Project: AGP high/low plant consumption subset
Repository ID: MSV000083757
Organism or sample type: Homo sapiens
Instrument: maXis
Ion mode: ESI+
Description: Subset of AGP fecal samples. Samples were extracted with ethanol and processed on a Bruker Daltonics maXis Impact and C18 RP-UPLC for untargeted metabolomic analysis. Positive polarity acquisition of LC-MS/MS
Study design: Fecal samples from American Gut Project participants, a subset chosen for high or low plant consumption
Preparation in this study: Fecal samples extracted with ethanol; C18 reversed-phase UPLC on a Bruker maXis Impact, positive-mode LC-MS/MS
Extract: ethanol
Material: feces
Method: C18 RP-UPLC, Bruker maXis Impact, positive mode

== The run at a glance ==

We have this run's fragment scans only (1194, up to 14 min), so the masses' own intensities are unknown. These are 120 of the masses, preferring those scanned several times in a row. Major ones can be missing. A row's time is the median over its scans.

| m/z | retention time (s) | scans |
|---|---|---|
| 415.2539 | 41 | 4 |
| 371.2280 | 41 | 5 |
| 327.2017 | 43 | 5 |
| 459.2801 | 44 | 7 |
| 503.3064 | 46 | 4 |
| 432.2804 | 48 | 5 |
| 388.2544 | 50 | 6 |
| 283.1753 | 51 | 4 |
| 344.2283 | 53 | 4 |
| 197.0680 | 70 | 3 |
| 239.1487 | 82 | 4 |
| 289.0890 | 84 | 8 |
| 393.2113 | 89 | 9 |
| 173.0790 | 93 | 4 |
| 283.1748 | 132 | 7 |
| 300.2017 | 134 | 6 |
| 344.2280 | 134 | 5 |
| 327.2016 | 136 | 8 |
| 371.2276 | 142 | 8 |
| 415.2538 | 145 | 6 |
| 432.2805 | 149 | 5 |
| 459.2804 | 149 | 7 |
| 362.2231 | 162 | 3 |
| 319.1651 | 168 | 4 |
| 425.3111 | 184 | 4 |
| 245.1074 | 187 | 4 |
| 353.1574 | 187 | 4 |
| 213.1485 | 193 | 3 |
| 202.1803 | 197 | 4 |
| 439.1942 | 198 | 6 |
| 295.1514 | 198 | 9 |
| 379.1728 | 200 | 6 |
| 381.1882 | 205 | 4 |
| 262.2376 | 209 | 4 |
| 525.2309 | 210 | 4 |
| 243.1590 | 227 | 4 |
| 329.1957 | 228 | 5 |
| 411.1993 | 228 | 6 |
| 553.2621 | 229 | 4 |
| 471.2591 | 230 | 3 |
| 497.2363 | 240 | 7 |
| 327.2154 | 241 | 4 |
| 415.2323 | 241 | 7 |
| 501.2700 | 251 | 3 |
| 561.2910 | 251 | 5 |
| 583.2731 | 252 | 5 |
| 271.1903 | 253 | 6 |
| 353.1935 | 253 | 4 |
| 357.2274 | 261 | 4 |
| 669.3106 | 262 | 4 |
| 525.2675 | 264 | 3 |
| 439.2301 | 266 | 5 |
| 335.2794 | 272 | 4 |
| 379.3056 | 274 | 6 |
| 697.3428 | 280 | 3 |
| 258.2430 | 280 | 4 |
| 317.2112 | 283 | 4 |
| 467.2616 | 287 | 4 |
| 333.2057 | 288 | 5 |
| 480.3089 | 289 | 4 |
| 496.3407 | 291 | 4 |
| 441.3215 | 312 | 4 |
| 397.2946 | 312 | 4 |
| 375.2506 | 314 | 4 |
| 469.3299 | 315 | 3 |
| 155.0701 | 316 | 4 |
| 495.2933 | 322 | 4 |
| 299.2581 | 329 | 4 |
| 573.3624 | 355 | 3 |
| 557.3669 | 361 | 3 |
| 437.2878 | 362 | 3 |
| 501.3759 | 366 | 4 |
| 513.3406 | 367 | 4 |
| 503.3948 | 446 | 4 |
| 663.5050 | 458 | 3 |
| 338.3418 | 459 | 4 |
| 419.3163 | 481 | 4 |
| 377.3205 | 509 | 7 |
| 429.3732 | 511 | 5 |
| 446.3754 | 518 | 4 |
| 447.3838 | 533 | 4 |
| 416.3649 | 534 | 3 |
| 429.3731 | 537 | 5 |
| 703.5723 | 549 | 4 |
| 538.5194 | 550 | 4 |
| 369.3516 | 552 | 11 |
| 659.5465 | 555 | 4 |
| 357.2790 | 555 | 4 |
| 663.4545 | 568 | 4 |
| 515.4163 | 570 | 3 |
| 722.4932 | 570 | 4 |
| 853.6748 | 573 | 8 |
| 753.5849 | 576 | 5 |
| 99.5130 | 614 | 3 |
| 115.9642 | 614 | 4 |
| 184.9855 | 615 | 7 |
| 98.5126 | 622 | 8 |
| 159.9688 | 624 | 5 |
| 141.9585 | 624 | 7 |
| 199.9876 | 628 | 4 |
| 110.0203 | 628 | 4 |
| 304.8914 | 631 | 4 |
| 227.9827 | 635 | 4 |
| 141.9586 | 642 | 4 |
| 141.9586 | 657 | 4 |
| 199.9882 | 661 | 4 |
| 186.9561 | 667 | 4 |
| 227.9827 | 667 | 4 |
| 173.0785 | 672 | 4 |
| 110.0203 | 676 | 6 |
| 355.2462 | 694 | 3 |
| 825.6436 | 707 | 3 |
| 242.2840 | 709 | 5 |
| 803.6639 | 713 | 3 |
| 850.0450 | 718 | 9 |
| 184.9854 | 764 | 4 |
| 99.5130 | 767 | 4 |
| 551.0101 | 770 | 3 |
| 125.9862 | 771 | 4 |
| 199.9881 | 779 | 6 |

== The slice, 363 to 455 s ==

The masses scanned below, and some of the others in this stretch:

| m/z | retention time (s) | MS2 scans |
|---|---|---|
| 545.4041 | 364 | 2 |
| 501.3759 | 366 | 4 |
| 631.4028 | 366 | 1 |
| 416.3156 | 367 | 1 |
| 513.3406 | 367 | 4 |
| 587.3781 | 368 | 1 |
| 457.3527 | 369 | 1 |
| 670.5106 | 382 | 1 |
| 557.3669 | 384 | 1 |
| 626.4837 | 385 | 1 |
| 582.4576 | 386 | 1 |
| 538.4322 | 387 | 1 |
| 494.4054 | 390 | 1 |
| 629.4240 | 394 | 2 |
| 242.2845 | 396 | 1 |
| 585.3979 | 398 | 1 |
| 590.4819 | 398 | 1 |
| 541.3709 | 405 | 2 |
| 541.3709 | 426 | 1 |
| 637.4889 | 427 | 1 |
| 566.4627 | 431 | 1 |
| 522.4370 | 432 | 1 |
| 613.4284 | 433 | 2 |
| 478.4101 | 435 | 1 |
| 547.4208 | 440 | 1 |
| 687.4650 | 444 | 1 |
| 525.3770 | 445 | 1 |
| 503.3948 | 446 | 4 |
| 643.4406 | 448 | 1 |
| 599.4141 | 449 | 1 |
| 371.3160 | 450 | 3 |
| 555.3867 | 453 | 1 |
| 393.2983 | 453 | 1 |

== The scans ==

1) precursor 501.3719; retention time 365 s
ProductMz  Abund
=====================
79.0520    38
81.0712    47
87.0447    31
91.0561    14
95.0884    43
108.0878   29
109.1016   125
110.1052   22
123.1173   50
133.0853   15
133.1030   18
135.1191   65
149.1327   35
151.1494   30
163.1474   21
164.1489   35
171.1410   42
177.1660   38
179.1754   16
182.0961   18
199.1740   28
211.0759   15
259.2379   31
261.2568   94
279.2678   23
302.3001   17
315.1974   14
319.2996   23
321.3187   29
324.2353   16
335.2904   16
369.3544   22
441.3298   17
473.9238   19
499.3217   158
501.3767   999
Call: Low-mass fragments fit 149.1327 C11H17+, 123.1173 C9H15+, 109.1016 C8H13+, 87.0447 C4H7O2+.

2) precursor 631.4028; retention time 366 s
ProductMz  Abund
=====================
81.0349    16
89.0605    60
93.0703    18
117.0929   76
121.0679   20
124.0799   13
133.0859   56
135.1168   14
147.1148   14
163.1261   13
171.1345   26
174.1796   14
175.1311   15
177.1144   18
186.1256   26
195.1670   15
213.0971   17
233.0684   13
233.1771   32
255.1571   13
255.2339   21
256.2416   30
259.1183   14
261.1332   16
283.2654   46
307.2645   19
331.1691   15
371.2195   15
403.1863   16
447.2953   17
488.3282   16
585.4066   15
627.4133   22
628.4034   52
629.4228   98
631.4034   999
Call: Low-mass fragments fit 135.1168 C10H15+, 93.0703 C7H9+, 89.0605 C4H9O2+. Commonly read as 89.0605 (polyethylene glycol unit), though other structures fit.

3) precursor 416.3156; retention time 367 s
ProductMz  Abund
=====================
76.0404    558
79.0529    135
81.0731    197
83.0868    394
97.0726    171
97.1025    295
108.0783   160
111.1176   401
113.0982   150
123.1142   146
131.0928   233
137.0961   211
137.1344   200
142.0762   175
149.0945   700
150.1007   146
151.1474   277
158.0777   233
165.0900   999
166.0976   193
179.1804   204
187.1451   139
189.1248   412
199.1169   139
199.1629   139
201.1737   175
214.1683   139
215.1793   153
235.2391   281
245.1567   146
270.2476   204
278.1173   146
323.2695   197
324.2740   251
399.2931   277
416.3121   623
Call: Low-mass fragments fit 166.0976 C8H12N3O+, 137.0961 C9H13O+, 111.1176 C8H15+.

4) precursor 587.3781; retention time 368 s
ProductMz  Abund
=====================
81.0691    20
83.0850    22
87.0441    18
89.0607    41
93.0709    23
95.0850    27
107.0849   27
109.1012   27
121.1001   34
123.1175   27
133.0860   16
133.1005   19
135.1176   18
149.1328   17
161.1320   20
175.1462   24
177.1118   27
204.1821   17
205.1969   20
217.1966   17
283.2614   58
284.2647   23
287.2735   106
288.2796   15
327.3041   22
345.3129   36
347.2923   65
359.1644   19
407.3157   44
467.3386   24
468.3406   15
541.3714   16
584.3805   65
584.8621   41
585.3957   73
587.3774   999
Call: Losses from the precursor: C6H12O6 to 407.3157. Low-mass fragments fit 161.1320 C12H17+, 149.1328 C11H17+, 135.1176 C10H15+, 133.0860 C6H13O3+, 123.1175 C9H15+, 109.1012 C8H13+, 95.0850 C7H11+, 87.0441 C4H7O2+, 83.0850 C6H11+.

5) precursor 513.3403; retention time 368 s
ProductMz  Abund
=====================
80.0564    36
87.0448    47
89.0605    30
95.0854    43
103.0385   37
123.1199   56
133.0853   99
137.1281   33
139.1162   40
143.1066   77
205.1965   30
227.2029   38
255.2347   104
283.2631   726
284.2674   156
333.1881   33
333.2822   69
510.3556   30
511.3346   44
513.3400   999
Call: Tentatively CCCCCCCCCCCCCCCC(=O)OCCOCCOCCOCCOCC(=O)O or a related isomer (C26H50O8, [M+Na]+). Another ion of the same compound would help confirm this.
Peak assignments:
m/z 87.0448 C4H7O2+
m/z 89.0605 C4H9O2+
m/z 95.0854 C7H11+
m/z 103.0385 C4H7O3+
m/z 133.0853 C6H13O3+
m/z 143.1066 C8H15O2+
m/z 283.2631 C18H35O2+
m/z 333.1881 C14H30NaO7+ loss of C12H20O

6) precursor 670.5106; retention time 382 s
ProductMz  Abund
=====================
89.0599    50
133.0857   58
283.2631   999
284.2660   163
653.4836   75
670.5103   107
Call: Likely CCCCCCCCCCCCCCCC(=O)OCCOCCOCCOCCOCCOCCOCCOCCOCCO or a close isomer (C34H68O11, [M+NH4]+).
Peak assignments:
m/z 89.0599 C4H9O2+
m/z 133.0857 C6H13O3+
m/z 283.2631 C18H35O2+
m/z 653.4836 C34H69O11+ loss of NH3
m/z 670.5103 precursor

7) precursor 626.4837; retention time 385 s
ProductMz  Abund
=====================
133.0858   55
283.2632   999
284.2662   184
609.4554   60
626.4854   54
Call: Tentatively CCCCCCCCCCCCCCCC(=O)OCCOCCOCCOCCOCCOCCOCCOCCO or a related isomer (C32H64O10, [M+NH4]+).
Peak assignments:
m/z 133.0858 C6H13O3+
m/z 283.2632 C18H35O2+
m/z 609.4554 C32H65O10+ loss of NH3
m/z 626.4854 precursor
Structure candidates for C32H64O10 [M+NH4]+, most likely first:
CCCCCCCCCCCCCCCC(=O)OCCOCCOCCOCCOCCOCCOCCOCCO (40%)
something else (60%)

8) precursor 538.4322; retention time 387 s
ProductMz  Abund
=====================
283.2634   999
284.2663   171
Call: Likely CCCCCCCCCCCCCCCC(=O)OCCOCCOCCOCCOCCOCCO or a close isomer (C28H56O8, [M+NH4]+). Likely class: Fatty Acyls.
Peak assignments:
m/z 283.2634 C18H35O2+

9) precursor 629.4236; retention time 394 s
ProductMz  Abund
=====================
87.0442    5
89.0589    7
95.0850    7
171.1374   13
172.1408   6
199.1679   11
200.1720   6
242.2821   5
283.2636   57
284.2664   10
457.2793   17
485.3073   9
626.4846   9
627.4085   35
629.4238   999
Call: Likely formula C32H62O10 ([M+Na]+, ion C32H62NaO10+).
Peak assignments:
m/z 87.0442 C4H7O2+
m/z 89.0589 C4H9O2+
m/z 95.0850 C7H11+
m/z 171.1374 C10H19O2+
m/z 283.2636 C18H35O2+
m/z 457.2793 C22H42NaO8+ loss of C10H20O2
m/z 485.3073 C24H46NaO8+ loss of C8H16O2
m/z 629.4238 precursor
Structure candidates for C32H62O10 [M+Na]+, most likely first:
CCCCCCCCCC(=O)OCCOCCOCCOCCOCCOCCOCCOC(=O)CCCCCCC (49%)
CCCCCCCCCC(=O)OCCOCCOCCOCCOCCOCCOCCOC(=O)C(CC)CCCC (21%)
something else (30%)

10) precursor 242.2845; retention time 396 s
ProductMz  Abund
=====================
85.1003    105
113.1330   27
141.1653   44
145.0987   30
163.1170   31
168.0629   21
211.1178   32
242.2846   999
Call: Composition C16H36N+; not identified further.

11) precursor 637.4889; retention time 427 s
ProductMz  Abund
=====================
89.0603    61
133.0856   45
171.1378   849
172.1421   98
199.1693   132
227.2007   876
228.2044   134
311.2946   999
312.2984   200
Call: Tentatively CCCCCCCCCCCCCCCCCC(=O)OCCOCCOCCOCCOCCOCCOCCOCCO or a related isomer (C34H68O10, [M+H]+). Likely class: Fatty Acyls.
Peak assignments:
m/z 171.1378 C10H19O2+
m/z 199.1693 C12H23O2+
m/z 227.2007 C14H27O2+
m/z 311.2946 C20H39O2+
Structure candidates for C34H68O10 [M+H]+, most likely first:
CCCCCCCCCCCCCCCCCC(=O)OCCOCCOCCOCCOCCOCCOCCOCCO (40%)
CCCCCCCCCCCC(=O)OCCOCCOCCOCCOCCOCCOCCOCCOCCCCCC (7%)
CC(C)CCCCCCCCCCCCCCC(=O)OCCOCCOCCOCCOCCOCCOCCOCCO (3%)
something else (50%)

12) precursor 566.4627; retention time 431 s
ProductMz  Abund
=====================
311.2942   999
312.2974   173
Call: Likely CCCCCCCCCCCCCCCCCC(=O)OCCOCCOCCOCCOCCOCCO or a close isomer (C30H60O8, [M+NH4]+).
Peak assignments:
m/z 311.2942 C20H39O2+

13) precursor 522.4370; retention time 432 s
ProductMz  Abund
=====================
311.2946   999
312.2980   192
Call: Composition C28H60NO7+; not identified further. Some main peaks are unassigned, so the spectrum may be mixed.

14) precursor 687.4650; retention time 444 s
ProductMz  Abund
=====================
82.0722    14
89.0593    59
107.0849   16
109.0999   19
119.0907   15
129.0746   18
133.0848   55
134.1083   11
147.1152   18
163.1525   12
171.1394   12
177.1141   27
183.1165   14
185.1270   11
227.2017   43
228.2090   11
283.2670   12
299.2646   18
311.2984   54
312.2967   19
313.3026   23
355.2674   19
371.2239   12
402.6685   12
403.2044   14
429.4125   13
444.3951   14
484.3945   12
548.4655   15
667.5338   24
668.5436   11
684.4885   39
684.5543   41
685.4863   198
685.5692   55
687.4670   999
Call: Low-mass fragments fit 107.0849 C8H11+, 89.0593 C4H9O2+. Commonly read as 89.0593 (polyethylene glycol unit), though other structures fit.

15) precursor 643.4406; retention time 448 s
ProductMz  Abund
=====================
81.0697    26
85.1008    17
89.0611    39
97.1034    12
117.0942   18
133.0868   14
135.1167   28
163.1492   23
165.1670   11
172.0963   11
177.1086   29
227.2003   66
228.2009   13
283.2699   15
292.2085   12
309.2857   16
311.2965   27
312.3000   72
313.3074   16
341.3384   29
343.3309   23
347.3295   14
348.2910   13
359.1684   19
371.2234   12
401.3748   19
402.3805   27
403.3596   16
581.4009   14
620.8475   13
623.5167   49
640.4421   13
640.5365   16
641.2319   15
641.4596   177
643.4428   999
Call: Low-mass fragments fit 135.1167 C10H15+, 133.0868 C6H13O3+, 85.1008 C6H13+, 81.0697 C6H9+.

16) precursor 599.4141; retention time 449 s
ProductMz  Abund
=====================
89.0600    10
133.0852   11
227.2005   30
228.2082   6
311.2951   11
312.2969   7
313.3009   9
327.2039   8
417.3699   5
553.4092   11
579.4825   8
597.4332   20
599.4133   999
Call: Losses from the precursor: CH2O2 to 553.4092. Low-mass fragments fit 89.0600 C4H9O2+. Commonly read as 89.0600 (polyethylene glycol unit), though other structures fit.

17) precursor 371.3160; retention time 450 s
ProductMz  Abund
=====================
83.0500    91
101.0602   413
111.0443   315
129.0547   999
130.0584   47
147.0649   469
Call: [M+H]+ of C22H42O4. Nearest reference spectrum Di(2-ethylhexyl) adipate, CCCCC(CC)COC(=O)CCCCC(=O)OCC(CC)CCCC; the fit is partial, so an isomer is as likely.
Peak assignments:
m/z 83.0500 C5H7O+
m/z 101.0602 C5H9O2+
m/z 111.0443 C6H7O2+
m/z 129.0547 C6H9O3+
m/z 147.0649 C6H11O4+

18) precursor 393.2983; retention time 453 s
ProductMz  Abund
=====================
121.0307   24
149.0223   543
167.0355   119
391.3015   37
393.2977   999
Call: Appears at about the same time as scan 17, and the two masses fit one molecule, C22H42O4, as [M+H]+ there and [M+Na]+ here. That would make the ion C22H42NaO4+.

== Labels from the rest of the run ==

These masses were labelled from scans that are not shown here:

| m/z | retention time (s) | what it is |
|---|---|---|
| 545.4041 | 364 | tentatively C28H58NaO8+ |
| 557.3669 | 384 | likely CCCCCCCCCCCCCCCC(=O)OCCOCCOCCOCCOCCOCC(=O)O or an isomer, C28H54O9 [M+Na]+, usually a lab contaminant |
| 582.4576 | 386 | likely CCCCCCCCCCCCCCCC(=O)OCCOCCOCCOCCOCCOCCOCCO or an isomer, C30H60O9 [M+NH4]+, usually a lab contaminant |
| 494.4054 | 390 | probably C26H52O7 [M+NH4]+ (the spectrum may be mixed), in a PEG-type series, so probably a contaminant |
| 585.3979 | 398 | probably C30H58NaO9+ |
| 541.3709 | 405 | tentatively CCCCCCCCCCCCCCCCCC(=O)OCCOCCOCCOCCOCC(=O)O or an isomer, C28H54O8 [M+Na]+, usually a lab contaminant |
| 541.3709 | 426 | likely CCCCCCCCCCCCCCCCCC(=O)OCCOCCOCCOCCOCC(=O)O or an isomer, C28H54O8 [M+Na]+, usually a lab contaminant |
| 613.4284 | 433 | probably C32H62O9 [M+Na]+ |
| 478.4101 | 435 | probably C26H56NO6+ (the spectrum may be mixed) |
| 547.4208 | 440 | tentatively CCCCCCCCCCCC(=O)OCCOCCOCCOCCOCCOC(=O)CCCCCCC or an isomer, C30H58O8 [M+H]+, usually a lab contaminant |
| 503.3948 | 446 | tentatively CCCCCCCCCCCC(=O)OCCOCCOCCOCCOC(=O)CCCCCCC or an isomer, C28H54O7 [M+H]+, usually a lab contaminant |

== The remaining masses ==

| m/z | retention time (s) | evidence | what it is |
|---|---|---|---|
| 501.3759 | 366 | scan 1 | unknown |
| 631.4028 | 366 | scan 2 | unknown |
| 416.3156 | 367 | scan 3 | unknown |
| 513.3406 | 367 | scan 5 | tentatively CCCCCCCCCCCCCCCC(=O)OCCOCCOCCOCCOCC(=O)O or an isomer, C26H50O8 [M+Na]+, usually a lab contaminant |
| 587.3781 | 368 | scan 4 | unknown |
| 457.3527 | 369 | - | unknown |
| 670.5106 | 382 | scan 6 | likely CCCCCCCCCCCCCCCC(=O)OCCOCCOCCOCCOCCOCCOCCOCCOCCO or an isomer, C34H68O11 [M+NH4]+, usually a lab contaminant |
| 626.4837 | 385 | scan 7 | tentatively CCCCCCCCCCCCCCCC(=O)OCCOCCOCCOCCOCCOCCOCCOCCO or an isomer, C32H64O10 [M+NH4]+, usually a lab contaminant |
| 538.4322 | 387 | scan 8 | likely CCCCCCCCCCCCCCCC(=O)OCCOCCOCCOCCOCCOCCO or an isomer, C28H56O8 [M+NH4]+, usually a lab contaminant |
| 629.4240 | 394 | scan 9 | probably C32H62O10 [M+Na]+ |
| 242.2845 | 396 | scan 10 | probably C16H36N+ |
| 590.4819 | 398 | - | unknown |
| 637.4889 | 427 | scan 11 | tentatively CCCCCCCCCCCCCCCCCC(=O)OCCOCCOCCOCCOCCOCCOCCOCCO or an isomer, C34H68O10 [M+H]+, usually a lab contaminant |
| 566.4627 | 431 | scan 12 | likely CCCCCCCCCCCCCCCCCC(=O)OCCOCCOCCOCCOCCOCCO or an isomer, C30H60O8 [M+NH4]+, usually a lab contaminant |
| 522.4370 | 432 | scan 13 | probably C28H60NO7+ (the spectrum may be mixed) |
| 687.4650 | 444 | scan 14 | unknown |
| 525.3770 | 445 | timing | probably [M+Na]+ of the molecule that gives 503.3948 (tentatively CCCCCCCCCCCC(=O)OCCOCCOCCOCCOC(=O)CCCCCCC or an isomer), usually a lab contaminant |
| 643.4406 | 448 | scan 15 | unknown |
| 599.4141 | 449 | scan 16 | unknown |
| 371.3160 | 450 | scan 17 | tentatively Di(2-ethylhexyl) adipate or an isomer, C22H42O4 [M+H]+, usually a lab contaminant |
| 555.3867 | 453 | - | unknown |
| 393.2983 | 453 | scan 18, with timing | probably [M+Na]+ of the molecule that gives 371.3160 (tentatively Di(2-ethylhexyl) adipate or an isomer), usually a lab contaminant |

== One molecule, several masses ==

- At 446 s, 2 masses probably come from one molecule, tentatively CCCCCCCCCCCC(=O)OCCOCCOCCOCCOC(=O)CCCCCCC or an isomer (C28H54O7), usually a lab contaminant: 503.3948 [M+H]+ and 525.3770 [M+Na]+.
- At 450 s, 2 masses probably come from one molecule, tentatively Di(2-ethylhexyl) adipate or an isomer (C22H42O4), usually a lab contaminant: 371.3160 [M+H]+ and 393.2983 [M+Na]+.